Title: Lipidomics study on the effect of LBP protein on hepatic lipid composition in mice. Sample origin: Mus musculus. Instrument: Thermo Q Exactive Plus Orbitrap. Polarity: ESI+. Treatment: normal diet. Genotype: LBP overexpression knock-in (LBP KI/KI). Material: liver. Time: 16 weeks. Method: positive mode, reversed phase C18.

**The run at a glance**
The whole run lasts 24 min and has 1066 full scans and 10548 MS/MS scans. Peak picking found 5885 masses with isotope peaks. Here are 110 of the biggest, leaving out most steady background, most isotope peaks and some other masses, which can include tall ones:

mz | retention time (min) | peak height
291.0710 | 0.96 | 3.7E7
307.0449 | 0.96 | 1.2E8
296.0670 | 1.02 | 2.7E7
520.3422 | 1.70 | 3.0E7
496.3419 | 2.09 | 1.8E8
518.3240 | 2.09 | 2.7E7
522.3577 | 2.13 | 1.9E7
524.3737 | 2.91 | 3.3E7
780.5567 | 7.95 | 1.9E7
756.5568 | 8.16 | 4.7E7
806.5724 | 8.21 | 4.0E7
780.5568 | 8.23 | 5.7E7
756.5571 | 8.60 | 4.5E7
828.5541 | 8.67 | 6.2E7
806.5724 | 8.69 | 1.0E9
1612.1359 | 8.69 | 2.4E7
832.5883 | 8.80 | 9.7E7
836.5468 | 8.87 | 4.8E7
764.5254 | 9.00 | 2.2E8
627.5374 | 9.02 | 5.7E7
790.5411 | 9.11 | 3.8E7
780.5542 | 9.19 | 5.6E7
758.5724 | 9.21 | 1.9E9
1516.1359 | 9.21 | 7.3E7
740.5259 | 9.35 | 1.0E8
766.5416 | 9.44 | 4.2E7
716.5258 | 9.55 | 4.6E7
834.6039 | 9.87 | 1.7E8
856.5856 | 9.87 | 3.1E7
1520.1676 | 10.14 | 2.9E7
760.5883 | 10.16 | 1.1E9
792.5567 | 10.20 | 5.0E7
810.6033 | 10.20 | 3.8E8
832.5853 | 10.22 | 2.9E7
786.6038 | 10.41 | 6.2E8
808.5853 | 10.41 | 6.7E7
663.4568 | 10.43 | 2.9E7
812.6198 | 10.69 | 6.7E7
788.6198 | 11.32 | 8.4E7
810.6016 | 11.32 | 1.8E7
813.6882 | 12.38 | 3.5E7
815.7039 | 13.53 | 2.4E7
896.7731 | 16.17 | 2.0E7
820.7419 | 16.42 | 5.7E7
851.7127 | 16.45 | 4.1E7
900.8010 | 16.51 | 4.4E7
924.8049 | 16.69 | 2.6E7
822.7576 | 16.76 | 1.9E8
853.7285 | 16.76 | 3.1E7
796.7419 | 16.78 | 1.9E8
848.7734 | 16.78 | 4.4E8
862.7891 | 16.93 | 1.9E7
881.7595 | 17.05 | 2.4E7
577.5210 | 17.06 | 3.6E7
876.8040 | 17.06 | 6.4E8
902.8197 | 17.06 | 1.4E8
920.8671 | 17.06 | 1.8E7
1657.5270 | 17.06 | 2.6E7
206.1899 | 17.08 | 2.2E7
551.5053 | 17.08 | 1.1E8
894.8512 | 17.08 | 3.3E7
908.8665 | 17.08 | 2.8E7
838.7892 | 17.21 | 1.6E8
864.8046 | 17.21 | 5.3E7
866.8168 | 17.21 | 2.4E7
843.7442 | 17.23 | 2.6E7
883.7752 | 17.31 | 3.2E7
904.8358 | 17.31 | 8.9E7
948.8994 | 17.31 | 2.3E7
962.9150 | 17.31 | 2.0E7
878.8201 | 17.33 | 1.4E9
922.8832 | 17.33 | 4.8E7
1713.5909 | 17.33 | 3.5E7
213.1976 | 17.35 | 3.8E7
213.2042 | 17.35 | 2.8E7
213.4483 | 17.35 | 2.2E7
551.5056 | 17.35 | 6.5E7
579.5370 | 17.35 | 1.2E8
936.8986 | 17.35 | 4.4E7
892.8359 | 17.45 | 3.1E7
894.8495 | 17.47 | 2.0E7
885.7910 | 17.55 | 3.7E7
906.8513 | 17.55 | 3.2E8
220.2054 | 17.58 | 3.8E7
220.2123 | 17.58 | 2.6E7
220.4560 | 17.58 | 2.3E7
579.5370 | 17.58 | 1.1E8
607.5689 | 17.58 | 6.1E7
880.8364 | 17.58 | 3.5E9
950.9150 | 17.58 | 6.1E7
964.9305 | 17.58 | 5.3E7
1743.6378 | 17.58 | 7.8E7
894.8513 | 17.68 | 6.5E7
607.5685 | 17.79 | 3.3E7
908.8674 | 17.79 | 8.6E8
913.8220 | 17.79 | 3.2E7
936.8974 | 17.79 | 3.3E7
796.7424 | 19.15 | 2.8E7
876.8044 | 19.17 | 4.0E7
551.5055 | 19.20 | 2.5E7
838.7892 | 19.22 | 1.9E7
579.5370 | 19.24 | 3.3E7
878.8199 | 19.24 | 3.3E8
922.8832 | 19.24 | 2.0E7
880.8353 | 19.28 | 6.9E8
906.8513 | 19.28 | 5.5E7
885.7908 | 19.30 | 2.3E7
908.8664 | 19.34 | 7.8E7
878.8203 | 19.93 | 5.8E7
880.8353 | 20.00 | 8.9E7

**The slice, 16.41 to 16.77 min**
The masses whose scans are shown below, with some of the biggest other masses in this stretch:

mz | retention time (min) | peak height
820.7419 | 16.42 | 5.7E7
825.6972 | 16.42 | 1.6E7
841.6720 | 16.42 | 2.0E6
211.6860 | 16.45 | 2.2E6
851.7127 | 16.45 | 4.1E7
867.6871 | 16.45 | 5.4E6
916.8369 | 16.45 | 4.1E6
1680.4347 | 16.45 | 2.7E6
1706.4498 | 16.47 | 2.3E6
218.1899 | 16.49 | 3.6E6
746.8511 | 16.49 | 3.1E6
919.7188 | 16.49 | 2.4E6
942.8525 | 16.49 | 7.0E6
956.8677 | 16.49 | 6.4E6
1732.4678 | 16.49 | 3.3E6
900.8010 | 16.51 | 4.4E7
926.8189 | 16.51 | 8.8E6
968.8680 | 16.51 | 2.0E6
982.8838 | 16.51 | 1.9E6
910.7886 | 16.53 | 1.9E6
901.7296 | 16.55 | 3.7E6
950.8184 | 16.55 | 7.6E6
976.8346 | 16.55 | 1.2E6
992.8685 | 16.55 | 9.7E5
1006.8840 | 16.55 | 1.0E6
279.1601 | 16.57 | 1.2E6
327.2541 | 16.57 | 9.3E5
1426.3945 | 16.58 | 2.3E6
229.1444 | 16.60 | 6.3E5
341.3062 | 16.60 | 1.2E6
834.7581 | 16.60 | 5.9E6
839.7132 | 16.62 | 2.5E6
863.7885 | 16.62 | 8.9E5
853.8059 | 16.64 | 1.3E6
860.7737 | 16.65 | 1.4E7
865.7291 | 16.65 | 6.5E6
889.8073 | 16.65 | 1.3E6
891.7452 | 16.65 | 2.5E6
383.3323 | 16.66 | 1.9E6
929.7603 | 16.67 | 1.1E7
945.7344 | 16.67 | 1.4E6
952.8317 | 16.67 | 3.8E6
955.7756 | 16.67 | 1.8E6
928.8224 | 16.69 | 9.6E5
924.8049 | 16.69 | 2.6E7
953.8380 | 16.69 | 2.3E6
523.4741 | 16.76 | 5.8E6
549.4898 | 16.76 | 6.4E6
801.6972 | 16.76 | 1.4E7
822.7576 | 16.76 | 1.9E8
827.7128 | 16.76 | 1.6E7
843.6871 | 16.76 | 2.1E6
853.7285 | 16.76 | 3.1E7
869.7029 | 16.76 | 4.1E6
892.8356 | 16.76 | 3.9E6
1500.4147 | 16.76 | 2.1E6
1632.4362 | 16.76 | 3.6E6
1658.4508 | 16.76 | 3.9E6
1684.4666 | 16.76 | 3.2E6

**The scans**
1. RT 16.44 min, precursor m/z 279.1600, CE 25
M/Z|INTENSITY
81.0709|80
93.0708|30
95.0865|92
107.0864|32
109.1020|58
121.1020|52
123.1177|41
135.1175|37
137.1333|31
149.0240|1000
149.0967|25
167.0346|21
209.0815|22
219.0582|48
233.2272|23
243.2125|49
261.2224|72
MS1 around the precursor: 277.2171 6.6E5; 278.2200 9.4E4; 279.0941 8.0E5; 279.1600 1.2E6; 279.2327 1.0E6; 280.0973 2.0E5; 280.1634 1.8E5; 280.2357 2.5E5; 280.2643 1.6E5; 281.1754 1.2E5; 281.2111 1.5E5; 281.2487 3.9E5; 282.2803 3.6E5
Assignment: C16H23O4+; most likely C16H22O4 as [M+H]+. No structure assigned. The spectrum may be mixed.
Candidates for C16H22O4 [M+H]+, with the chance of each:
Dibutyl phthalate, CCCCOC(=O)c1ccccc1C(=O)OCCCC (0.25)
Diisobutyl phthalate, CC(C)COC(=O)c1ccccc1C(=O)OCC(C)C (0.05)
Di-tert-butyl phthalate, CC(C)(C)OC(=O)c1ccccc1C(=O)OC(C)(C)C (0.04)
something else (0.66)
Peak formulas, by exact mass:
m/z 149.0240 C8H5O3+ (C8H18O lost)
m/z 123.1177 C9H15+ (C7H8O4 lost)
m/z 121.1020 C9H13+ (C7H10O4 lost)
m/z 109.1020 C8H13+ (C8H10O4 lost)
m/z 95.0865 C7H11+ (C9H12O4 lost)
m/z 81.0709 C6H9+ (C10H14O4 lost)

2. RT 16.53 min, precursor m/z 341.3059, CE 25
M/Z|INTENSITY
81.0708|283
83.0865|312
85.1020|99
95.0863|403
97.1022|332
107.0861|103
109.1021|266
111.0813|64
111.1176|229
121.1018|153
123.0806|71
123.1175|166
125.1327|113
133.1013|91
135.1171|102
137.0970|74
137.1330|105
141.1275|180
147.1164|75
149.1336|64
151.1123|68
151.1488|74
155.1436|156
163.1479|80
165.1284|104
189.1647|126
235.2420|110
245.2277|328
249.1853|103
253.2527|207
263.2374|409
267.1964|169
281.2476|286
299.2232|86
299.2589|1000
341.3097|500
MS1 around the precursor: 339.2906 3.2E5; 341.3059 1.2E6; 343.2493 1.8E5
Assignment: Ion formula C21H41O3+; adduct and structure open. May be an in-source fragment.
Peak formulas, by exact mass:
m/z 341.3097 C21H41O3+ precursor
m/z 245.2277 C18H29+
m/z 165.1284 C11H17O+
m/z 155.1436 C10H19O+ (C11H22O2 lost)
m/z 151.1488 C11H19+ (C10H22O3 lost)
m/z 151.1123 C10H15O+
m/z 149.1336 C11H17+
m/z 137.1330 C10H17+
m/z 137.0970 C9H13O+
m/z 135.1171 C10H15+
m/z 133.1013 C10H13+
m/z 125.1327 C9H17+
m/z 123.1175 C9H15+
m/z 123.0806 C8H11O+
m/z 121.1018 C9H13+
m/z 111.1176 C8H15+
m/z 111.0813 C7H11O+
m/z 109.1021 C8H13+
m/z 107.0861 C8H11+
m/z 97.1022 C7H13+
m/z 95.0863 C7H11+
m/z 85.1020 C6H13+
m/z 83.0865 C6H11+
m/z 81.0708 C6H9+

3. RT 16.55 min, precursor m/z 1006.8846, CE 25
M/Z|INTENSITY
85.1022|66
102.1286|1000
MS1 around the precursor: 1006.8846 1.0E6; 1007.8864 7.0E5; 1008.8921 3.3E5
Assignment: Best ion formula, uncertain: C65H116NO6+. Class: Glycerolipids.
Peak formulas, by exact mass:
m/z 85.1022 C6H13+

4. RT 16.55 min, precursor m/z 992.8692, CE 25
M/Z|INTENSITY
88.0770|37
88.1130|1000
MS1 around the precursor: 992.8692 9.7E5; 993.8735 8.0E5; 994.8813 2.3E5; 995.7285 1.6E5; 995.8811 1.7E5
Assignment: Best ion formula, uncertain: C62H115NNaO6+. This ion alone may not settle the call.
Peak formulas, by exact mass:
m/z 88.1130 C5H14N+

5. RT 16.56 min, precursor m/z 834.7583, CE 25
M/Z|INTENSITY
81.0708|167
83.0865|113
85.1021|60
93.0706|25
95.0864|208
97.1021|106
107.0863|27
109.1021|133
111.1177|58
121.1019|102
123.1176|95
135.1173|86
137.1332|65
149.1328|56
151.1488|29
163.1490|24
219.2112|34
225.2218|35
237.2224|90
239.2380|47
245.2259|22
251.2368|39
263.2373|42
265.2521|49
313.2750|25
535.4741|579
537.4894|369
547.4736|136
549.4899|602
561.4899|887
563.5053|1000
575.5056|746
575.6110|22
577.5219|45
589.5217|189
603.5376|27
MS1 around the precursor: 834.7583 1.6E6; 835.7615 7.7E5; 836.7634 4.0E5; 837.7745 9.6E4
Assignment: triacylglycerol; TG 49:2; C52H96O6; [M+NH4]+. Sum composition; the individual chains are not resolved.
Peak formulas, by exact mass:
m/z 589.5217 C38H69O4+
m/z 577.5219 C37H69O4+
m/z 239.2380 C16H31O+
m/z 237.2224 C16H29O+
m/z 149.1328 C11H17+
m/z 137.1332 C10H17+
m/z 135.1173 C10H15+
m/z 123.1176 C9H15+
m/z 121.1019 C9H13+
m/z 111.1177 C8H15+
m/z 109.1021 C8H13+
m/z 97.1021 C7H13+
m/z 95.0864 C7H11+
m/z 85.1021 C6H13+
m/z 83.0865 C6H11+
m/z 81.0708 C6H9+

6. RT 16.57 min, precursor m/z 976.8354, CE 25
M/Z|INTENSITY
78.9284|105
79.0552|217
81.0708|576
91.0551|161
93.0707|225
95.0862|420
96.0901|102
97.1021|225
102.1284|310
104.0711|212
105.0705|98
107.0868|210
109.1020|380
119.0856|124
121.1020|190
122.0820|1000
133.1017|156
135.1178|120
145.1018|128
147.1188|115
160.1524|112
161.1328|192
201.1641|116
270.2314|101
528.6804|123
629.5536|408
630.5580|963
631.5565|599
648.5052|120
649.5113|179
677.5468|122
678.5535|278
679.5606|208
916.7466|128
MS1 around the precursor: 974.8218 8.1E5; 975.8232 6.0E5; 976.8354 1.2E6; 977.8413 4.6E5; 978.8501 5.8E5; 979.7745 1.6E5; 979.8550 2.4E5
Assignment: Ion formula C63H110NO6+; adduct and structure open. This scan alone may not settle the call.
Peak formulas, by exact mass:
m/z 679.5606 C44H73NO4+•
m/z 678.5535 C44H72NO4+
m/z 649.5113 C42H67NO4+•
m/z 648.5052 C42H66NO4+
m/z 631.5565 C40H73NO4+•
m/z 629.5536 C41H73O4+
m/z 147.1188 C11H15+
m/z 145.1018 C11H13+
m/z 135.1178 C10H15+
m/z 133.1017 C10H13+
m/z 121.1020 C9H13+
m/z 119.0856 C9H11+
m/z 109.1020 C8H13+
m/z 107.0868 C8H11+
m/z 105.0705 C8H9+
m/z 97.1021 C7H13+
m/z 95.0862 C7H11+
m/z 93.0707 C7H9+
m/z 91.0551 C7H7+
m/z 81.0708 C6H9+
m/z 79.0552 C6H7+

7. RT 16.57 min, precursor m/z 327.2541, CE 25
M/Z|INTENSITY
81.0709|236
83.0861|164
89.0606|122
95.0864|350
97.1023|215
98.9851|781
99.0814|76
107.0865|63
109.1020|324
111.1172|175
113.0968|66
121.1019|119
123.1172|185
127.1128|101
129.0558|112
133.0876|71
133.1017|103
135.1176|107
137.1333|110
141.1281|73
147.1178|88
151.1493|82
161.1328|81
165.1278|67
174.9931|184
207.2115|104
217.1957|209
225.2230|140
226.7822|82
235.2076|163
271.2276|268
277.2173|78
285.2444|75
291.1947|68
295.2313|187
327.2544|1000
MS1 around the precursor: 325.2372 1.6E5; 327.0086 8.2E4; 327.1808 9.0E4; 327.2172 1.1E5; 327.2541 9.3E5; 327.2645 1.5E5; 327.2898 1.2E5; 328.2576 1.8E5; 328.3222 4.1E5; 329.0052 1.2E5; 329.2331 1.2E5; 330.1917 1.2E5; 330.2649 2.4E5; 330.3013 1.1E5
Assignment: Ion formula C19H35O4+; adduct and structure open. This scan alone may not settle the call.
Peak formulas, by exact mass:
m/z 327.2544 C19H35O4+ precursor
m/z 285.2444 C17H33O3+ (C2H2O lost)
m/z 235.2076 C16H27O+ (C3H8O3 lost)
m/z 225.2230 C15H29O+ (C4H6O3 lost)
m/z 207.2115 C15H27+ (C4H8O4 lost)
m/z 165.1278 C11H17O+ (C8H18O3 lost)
m/z 151.1493 C11H19+ (C8H16O4 lost)
m/z 147.1178 C11H15+
m/z 141.1281 C9H17O+ (C10H18O3 lost)
m/z 137.1333 C10H17+ (C9H18O4 lost)
m/z 135.1176 C10H15+ (C9H20O4 lost)
m/z 133.1017 C10H13+
m/z 129.0558 C6H9O3+ (C13H26O lost)
m/z 127.1128 C8H15O+
m/z 123.1172 C9H15+
m/z 121.1019 C9H13+
m/z 113.0968 C7H13O+
m/z 111.1172 C8H15+
m/z 109.1020 C8H13+
m/z 107.0865 C8H11+
m/z 99.0814 C6H11O+
m/z 97.1023 C7H13+
m/z 95.0864 C7H11+
m/z 83.0861 C6H11+
m/z 81.0709 C6H9+

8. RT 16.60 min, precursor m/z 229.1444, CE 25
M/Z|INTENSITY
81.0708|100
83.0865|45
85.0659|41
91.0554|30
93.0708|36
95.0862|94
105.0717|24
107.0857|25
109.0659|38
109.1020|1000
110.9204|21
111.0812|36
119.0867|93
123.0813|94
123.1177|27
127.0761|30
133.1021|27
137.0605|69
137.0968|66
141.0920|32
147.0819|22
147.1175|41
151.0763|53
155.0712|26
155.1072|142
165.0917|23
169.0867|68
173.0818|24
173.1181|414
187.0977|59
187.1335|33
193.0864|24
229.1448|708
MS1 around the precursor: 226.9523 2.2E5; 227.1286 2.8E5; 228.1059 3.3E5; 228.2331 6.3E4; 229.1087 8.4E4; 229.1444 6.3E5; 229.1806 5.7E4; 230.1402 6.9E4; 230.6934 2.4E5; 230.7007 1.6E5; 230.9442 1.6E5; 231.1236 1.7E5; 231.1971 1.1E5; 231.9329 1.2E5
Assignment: C12H21O4+; most likely C12H20O4 as [M+H]+. No structure assigned.
Peak formulas, by exact mass:
m/z 229.1448 C12H21O4+ precursor
m/z 187.0977 C9H15O4+ (C3H6 lost)
m/z 173.1181 C9H17O3+ (C3H4O lost)
m/z 169.0867 C9H13O3+ (C3H8O lost)
m/z 155.1072 C9H15O2+ (C3H6O2 lost)
m/z 151.0763 C9H11O2+
m/z 147.1175 C11H15+
m/z 137.0968 C9H13O+ (C3H8O3 lost)
m/z 123.0813 C8H11O+ (C4H10O3 lost)
m/z 119.0867 C9H11+
m/z 109.1020 C8H13+ (C4H8O4 lost)
m/z 95.0862 C7H11+ (C5H10O4 lost)
m/z 85.0659 C5H9O+ (C7H12O3 lost)
m/z 83.0865 C6H11+ (C6H10O4 lost)
m/z 81.0708 C6H9+ (C6H12O4 lost)

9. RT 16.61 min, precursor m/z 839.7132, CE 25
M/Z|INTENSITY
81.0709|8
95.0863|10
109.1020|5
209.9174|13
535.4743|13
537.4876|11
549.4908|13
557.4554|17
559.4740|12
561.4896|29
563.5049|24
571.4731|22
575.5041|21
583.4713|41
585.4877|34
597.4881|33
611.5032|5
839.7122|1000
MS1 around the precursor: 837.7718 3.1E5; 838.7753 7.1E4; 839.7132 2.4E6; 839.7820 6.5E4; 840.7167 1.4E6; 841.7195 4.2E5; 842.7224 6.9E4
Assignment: Comes out with scan 5, and the two masses fit one molecule, C52H96O6, as [M+NH4]+ there and [M+Na]+ here. The ion is then C52H96NaO6+.
Peak formulas, by exact mass:
m/z 839.7122 C52H96NaO6+ precursor
m/z 597.4881 C37H66NaO4+
m/z 575.5041 C35H68NaO4+
m/z 571.4731 C35H64NaO4+
m/z 563.5049 C34H68NaO4+
m/z 561.4896 C34H66NaO4+
m/z 559.4740 C34H64NaO4+
m/z 537.4876 C32H66NaO4+
m/z 535.4743 C32H64NaO4+
m/z 109.1020 C8H13+
m/z 95.0863 C7H11+
m/z 81.0709 C6H9+

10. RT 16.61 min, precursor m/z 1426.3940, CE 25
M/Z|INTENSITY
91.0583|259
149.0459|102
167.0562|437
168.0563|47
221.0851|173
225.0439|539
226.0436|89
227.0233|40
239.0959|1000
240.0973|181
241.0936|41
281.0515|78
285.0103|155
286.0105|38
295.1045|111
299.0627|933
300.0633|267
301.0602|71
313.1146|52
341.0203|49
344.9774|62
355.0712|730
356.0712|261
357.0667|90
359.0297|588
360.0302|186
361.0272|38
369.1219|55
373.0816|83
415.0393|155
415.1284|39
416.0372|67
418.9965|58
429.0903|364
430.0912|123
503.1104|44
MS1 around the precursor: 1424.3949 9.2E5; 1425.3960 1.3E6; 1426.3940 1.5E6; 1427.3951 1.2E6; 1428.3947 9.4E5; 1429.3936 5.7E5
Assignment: Likely siloxane background ion.

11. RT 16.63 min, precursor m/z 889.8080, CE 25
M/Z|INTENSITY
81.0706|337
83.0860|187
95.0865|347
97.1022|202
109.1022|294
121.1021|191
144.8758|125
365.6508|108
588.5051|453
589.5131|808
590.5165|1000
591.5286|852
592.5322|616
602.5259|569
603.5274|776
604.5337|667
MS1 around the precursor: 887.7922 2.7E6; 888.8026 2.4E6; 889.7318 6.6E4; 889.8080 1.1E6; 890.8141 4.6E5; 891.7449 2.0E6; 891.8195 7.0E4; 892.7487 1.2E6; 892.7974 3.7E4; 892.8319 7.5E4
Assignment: Ion formula C56H106NO6+; adduct and structure open. The selected precursor is its M+1 isotope peak.

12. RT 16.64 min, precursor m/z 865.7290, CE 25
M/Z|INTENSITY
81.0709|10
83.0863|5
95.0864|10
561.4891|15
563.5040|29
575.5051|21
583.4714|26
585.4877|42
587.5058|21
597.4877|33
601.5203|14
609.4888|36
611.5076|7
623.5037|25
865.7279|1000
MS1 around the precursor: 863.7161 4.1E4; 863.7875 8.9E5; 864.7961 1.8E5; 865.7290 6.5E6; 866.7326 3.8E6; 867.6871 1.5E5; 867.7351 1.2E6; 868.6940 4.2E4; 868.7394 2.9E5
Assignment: Ion formula C54H98NaO6+; adduct and structure open.
Peak formulas, by exact mass:
m/z 865.7279 C54H98NaO6+ precursor
m/z 623.5037 C39H68NaO4+
m/z 609.4888 C38H66NaO4+
m/z 601.5203 C37H70NaO4+
m/z 587.5058 C36H68NaO4+
m/z 575.5051 C35H68NaO4+
m/z 563.5040 C34H68NaO4+
m/z 561.4891 C34H66NaO4+
m/z 95.0864 C7H11+
m/z 83.0863 C6H11+
m/z 81.0709 C6H9+

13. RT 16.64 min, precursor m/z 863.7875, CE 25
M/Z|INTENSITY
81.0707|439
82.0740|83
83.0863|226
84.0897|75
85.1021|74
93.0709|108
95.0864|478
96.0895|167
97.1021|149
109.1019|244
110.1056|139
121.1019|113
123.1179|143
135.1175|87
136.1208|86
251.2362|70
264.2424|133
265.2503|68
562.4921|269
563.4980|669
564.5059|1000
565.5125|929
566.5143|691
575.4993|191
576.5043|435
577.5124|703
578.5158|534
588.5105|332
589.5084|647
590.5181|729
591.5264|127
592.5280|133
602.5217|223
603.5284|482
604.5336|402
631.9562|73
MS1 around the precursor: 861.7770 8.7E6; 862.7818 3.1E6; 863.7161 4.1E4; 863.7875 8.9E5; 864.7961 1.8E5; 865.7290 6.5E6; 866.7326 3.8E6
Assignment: Ion formula C53H103N2O6+; adduct and structure open. This ion alone may not settle the call.
Peak formulas, by exact mass:
m/z 604.5336 C38H70NO4+
m/z 603.5284 C38H69NO4+•
m/z 591.5264 C37H69NO4+•
m/z 590.5181 C37H68NO4+
m/z 577.5124 C36H67NO4+•
m/z 576.5043 C36H66NO4+
m/z 135.1175 C10H15+
m/z 123.1179 C9H15+
m/z 121.1019 C9H13+
m/z 109.1019 C8H13+
m/z 97.1021 C7H13+
m/z 95.0864 C7H11+
m/z 93.0709 C7H9+
m/z 85.1021 C6H13+
m/z 83.0863 C6H11+
m/z 81.0707 C6H9+

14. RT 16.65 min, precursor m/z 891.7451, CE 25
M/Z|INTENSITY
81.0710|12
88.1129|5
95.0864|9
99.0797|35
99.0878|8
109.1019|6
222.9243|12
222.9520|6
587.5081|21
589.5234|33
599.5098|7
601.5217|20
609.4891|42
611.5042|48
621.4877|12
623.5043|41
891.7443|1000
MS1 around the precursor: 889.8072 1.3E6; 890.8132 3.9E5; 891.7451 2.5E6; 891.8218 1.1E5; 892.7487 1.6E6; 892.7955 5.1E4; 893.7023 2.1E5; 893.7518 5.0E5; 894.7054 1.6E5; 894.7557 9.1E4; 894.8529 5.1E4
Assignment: Best ion formula, uncertain: C56H100NaO6+.
Peak formulas, by exact mass:
m/z 891.7443 C56H100NaO6+ precursor
m/z 623.5043 C39H68NaO4+
m/z 611.5042 C38H68NaO4+
m/z 609.4891 C38H66NaO4+
m/z 599.5098 C39H67O4+
m/z 109.1019 C8H13+
m/z 95.0864 C7H11+
m/z 81.0710 C6H9+

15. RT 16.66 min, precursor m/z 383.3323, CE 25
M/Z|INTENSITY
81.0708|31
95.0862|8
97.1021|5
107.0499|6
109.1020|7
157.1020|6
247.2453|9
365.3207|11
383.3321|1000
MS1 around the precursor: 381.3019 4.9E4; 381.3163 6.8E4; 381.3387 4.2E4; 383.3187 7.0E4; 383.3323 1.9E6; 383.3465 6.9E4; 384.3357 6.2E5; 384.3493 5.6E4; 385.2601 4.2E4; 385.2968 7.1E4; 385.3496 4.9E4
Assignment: Tentatively 3,5-cholestadien-7-one, CC(C)CCCC(C)C1CCC2C3C(=O)C=C4C=CCCC4(C)C3CCC12C (C27H42O, [M+H]+). Class: Steroids and steroid derivatives.
Candidates, with the chance of each:
3,5-cholestadien-7-one, CC(C)CCCC(C)C1CCC2C3C(=O)C=C4C=CCCC4(C)C3CCC12C as [M+H]+ (0.51)
CC(C)CCCC(C)C1CCC2C3=CC=C4CC(=O)CCC4(C)C3CCC21C as [M+H]+ (0.13)
7-Oxocholesterol, CC(C)CCCC(C)C1CCC2C3C(=O)C=C4CC(O)CCC4(C)C3CCC12C as [M+H-H2O]+ (0.04)
CC(C)CCCC(C)C1CCC2C3C(C=O)=C4C=CCCC4(C)C3CCC12C as [M+H]+ (0.04)
something else (0.28)
Peak formulas, by exact mass:
m/z 383.3321 C27H43O+ precursor
m/z 157.1020 C12H13+
m/z 109.1020 C8H13+
m/z 107.0499 C7H7O+
m/z 97.1021 C7H13+
m/z 95.0862 C7H11+
m/z 81.0708 C6H9+

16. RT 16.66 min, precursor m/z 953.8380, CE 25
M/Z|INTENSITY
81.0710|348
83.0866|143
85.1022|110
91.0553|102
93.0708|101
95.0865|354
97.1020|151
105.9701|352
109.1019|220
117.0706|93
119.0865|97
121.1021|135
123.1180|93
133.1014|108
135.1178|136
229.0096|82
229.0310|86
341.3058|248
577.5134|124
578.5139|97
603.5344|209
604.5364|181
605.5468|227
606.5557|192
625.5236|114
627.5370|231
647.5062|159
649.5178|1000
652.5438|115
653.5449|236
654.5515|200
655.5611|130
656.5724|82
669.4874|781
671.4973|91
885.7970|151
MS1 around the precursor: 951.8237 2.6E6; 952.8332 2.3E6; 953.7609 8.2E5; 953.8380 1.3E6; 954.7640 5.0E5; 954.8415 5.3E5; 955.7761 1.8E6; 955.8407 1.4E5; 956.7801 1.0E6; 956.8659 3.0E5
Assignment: Ion formula C61H110NO6+; adduct and structure open. The selected precursor is its M+1 isotope peak.

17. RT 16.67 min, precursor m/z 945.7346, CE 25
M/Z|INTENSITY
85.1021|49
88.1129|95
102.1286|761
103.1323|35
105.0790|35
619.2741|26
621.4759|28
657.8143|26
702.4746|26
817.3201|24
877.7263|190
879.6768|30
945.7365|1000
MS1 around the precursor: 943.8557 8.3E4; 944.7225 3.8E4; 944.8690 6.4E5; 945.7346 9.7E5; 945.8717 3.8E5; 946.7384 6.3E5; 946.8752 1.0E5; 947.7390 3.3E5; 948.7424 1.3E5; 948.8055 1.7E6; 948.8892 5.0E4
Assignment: Best ion formula, uncertain: C59H102KO6+. This ion alone may not settle the call.

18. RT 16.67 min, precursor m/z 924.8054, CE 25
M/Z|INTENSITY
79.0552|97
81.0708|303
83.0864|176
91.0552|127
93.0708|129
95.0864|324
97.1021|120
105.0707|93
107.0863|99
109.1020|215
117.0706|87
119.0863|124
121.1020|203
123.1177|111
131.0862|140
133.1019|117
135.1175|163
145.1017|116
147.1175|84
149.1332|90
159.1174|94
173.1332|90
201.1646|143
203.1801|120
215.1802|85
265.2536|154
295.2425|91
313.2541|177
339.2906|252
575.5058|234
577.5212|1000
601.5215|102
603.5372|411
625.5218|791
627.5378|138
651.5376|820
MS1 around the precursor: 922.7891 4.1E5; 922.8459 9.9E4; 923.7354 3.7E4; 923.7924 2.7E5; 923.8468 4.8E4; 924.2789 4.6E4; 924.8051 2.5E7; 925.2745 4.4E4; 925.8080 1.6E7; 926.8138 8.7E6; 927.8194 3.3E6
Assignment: Comes out with scan 17, and the two masses fit one molecule, C59H102O6, as [M+K]+ there and [M+NH4]+ here. Level 3: TG 56:6 | C59H102O6 | [M+NH4]+. Sum composition; the individual chains are not resolved.
Peak formulas, by exact mass:
m/z 651.5376 C43H71O4+
m/z 627.5378 C41H71O4+
m/z 625.5218 C41H69O4+
m/z 313.2541 C22H33O+
m/z 215.1802 C16H23+
m/z 203.1801 C15H23+
m/z 201.1646 C15H21+
m/z 173.1332 C13H17+
m/z 159.1174 C12H15+
m/z 149.1332 C11H17+
m/z 147.1175 C11H15+
m/z 145.1017 C11H13+
m/z 135.1175 C10H15+
m/z 133.1019 C10H13+
m/z 131.0862 C10H11+
m/z 123.1177 C9H15+
m/z 121.1020 C9H13+
m/z 119.0863 C9H11+
m/z 117.0706 C9H9+
m/z 109.1020 C8H13+
m/z 107.0863 C8H11+
m/z 105.0707 C8H9+
m/z 97.1021 C7H13+
m/z 95.0864 C7H11+
m/z 93.0708 C7H9+
m/z 91.0552 C7H7+
m/z 83.0864 C6H11+
m/z 81.0708 C6H9+
m/z 79.0552 C6H7+

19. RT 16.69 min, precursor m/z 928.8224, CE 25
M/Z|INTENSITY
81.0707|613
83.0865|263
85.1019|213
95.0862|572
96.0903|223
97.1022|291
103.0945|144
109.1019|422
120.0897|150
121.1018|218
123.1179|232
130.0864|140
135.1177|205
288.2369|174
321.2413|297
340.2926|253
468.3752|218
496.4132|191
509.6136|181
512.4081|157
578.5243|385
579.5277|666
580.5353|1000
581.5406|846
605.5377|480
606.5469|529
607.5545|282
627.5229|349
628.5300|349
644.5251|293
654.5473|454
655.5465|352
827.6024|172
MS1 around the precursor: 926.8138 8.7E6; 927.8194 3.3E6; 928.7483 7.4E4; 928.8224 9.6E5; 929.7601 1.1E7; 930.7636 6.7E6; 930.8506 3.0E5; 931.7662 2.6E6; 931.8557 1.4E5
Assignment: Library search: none. Formula: undetermined. Small ions: 135.1177 C10H15+, 123.1179 C9H15+, 121.1018 C9H13+, 109.1019 C8H13+, 97.1022 C7H13+, 95.0862 C7H11+, 85.1019 C6H13+, 83.0865 C6H11+, 81.0707 C6H9+.

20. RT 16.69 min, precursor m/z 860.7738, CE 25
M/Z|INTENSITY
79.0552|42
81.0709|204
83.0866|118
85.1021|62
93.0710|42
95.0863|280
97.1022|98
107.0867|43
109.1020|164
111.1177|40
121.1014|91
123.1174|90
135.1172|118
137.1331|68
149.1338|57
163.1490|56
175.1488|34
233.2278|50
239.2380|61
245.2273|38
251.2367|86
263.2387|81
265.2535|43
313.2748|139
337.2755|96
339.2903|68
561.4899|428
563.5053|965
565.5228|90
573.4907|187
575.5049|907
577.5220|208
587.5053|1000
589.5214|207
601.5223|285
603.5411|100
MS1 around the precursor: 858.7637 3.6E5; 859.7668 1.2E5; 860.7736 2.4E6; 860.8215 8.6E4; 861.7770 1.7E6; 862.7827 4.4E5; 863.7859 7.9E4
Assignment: Lipid: TG 51:3 (C54H98O6, [M+NH4]+). Only the total of carbons and double bonds is known.
Peak formulas, by exact mass:
m/z 603.5411 C39H71O4+
m/z 601.5223 C39H69O4+
m/z 577.5220 C37H69O4+
m/z 573.4907 C37H65O4+
m/z 565.5228 C36H69O4+
m/z 337.2755 C21H37O3+
m/z 263.2387 C18H31O+
m/z 239.2380 C16H31O+
m/z 233.2278 C17H29+
m/z 163.1490 C12H19+
m/z 149.1338 C11H17+
m/z 137.1331 C10H17+
m/z 135.1172 C10H15+
m/z 123.1174 C9H15+
m/z 121.1014 C9H13+
m/z 111.1177 C8H15+
m/z 109.1020 C8H13+
m/z 107.0867 C8H11+
m/z 97.1022 C7H13+
m/z 95.0863 C7H11+
m/z 93.0710 C7H9+
m/z 85.1021 C6H13+
m/z 83.0866 C6H11+
m/z 81.0709 C6H9+
m/z 79.0552 C6H7+

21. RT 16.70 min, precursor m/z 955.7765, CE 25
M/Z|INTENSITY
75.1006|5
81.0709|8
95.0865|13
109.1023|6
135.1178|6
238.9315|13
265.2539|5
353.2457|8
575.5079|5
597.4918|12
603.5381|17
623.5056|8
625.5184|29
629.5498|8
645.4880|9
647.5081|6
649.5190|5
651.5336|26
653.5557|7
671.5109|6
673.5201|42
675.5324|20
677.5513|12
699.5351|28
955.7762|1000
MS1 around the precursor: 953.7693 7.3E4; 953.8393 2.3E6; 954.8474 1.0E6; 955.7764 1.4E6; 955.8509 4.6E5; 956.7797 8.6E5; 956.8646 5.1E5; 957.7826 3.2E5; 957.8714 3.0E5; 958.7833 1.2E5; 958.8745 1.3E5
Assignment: C61H104NaO6+; most likely C61H104O6 as [M+Na]+. No structure assigned.

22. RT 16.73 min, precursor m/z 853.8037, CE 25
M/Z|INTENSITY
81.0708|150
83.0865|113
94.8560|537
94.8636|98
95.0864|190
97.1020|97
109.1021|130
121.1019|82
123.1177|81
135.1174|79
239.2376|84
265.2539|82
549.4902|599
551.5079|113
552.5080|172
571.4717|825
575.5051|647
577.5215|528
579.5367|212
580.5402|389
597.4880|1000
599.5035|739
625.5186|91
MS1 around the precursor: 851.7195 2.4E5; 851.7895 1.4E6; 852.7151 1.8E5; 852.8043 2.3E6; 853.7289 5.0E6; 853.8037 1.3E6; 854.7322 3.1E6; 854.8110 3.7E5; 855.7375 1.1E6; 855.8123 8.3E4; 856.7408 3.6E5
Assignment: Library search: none. Formula: undetermined. Small ions: 135.1174 C10H15+, 123.1177 C9H15+, 121.1019 C9H13+, 109.1021 C8H13+, 97.1020 C7H13+, 95.0864 C7H11+, 83.0865 C6H11+, 81.0708 C6H9+. The spectrum may be mixed.

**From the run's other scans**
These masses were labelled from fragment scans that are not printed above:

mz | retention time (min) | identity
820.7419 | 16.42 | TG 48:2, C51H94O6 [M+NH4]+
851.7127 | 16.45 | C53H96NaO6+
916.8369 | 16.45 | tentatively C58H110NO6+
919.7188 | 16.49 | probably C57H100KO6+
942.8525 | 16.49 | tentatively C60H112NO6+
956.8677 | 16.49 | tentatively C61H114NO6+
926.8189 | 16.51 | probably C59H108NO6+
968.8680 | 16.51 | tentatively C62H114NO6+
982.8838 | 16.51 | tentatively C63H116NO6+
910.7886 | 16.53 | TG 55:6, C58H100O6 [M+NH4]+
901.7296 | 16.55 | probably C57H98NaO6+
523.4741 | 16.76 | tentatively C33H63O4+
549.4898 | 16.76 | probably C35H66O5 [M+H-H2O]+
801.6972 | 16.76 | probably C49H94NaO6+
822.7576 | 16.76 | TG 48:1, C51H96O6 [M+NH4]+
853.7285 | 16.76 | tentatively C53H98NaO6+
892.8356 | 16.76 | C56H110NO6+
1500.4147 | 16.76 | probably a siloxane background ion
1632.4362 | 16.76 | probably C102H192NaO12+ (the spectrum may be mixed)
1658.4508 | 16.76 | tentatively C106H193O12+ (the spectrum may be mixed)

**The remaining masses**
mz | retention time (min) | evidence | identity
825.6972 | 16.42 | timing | probably [M+Na]+ of the molecule that gives 820.7419 (TG 48:2)
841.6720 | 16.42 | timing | probably [M+K]+ of the molecule that gives 820.7419 (TG 48:2)
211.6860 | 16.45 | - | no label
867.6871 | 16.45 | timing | probably [M+K]+ of the molecule that gives 851.7127 (C53H96O6)
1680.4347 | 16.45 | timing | probably [2M+Na]+ of the molecule that gives 851.7127 (C53H96O6)
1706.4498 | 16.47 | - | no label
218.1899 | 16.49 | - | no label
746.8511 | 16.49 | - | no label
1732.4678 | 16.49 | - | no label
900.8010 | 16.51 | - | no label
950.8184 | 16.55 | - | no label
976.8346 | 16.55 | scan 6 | probably C63H110NO6+
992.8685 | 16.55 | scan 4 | tentatively C62H115NNaO6+
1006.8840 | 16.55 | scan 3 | tentatively C65H116NO6+
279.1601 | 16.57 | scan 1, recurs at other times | probably C16H22O4 [M+H]+ (the spectrum may be mixed) (perhaps background, or a peak's tail)
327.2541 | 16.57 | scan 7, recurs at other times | probably C19H35O4+ (perhaps background, or a peak's tail)
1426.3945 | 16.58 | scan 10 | probably a siloxane background ion
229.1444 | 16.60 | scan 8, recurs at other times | probably C12H20O4 [M+H]+ (perhaps background, or a peak's tail)
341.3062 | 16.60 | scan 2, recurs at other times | C21H41O3+ (perhaps background, or a peak's tail)
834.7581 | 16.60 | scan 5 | TG 49:2, C52H96O6 [M+NH4]+
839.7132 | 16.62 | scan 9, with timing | probably [M+Na]+ of the molecule that gives 834.7581 (TG 49:2)
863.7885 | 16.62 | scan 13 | probably C53H103N2O6+
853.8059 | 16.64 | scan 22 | no label
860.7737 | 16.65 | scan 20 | TG 51:3, C54H98O6 [M+NH4]+
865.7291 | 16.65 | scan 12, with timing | probably [M+Na]+ of the molecule that gives 860.7737 (TG 51:3)
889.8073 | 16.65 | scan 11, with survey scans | probably an isotope peak of 888.8013
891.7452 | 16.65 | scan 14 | tentatively C56H100NaO6+
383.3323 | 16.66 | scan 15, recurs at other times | tentatively 3,5-cholestadien-7-one, C27H42O [M+H]+ (perhaps background, or a peak's tail)
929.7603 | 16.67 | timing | probably [M+Na]+ of the molecule that gives 924.8049 (TG 56:6)
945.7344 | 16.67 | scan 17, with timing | probably [M+K]+ of the molecule that gives 924.8049 (TG 56:6)
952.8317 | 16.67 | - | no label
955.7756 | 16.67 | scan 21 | probably C61H104O6 [M+Na]+
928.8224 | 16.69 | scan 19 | no label
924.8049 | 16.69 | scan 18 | TG 56:6, C59H102O6 [M+NH4]+
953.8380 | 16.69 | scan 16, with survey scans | probably an isotope peak of 952.8317
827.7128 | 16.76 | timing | probably [M+Na]+ of the molecule that gives 822.7576 (TG 48:1)
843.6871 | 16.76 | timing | probably [M+K]+ of the molecule that gives 822.7576 (TG 48:1)
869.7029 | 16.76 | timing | probably [M+K]+ of the molecule that gives 853.7285 (tentatively C53H98O6)
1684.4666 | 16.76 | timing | probably [2M+Na]+ of the molecule that gives 853.7285 (tentatively C53H98O6)

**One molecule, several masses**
- At 16.42 min, 3 masses probably come from one molecule, TG 48:2 (C51H94O6): 820.7419 [M+NH4]+, 825.6972 [M+Na]+ and 841.6720 [M+K]+.
- At 16.45 min, 3 masses probably come from one molecule, C53H96O6: 851.7127 [M+Na]+, 867.6871 [M+K]+ and 1680.4347 [2M+Na]+.
- At 16.60 min, 2 masses probably come from one molecule, TG 49:2 (C52H96O6): 834.7581 [M+NH4]+ and 839.7132 [M+Na]+.
- At 16.65 min, 2 masses probably come from one molecule, TG 51:3 (C54H98O6): 860.7737 [M+NH4]+ and 865.7291 [M+Na]+.
- At 16.69 min, 3 masses probably come from one molecule, TG 56:6 (C59H102O6): 924.8049 [M+NH4]+, 929.7603 [M+Na]+ and 945.7344 [M+K]+.
- At 16.76 min, 3 masses probably come from one molecule, TG 48:1 (C51H96O6): 822.7576 [M+NH4]+, 827.7128 [M+Na]+ and 843.6871 [M+K]+.
- At 16.76 min, 3 masses probably come from one molecule, C53H98O6: 853.7285 [M+Na]+, 869.7029 [M+K]+ and 1684.4666 [2M+Na]+.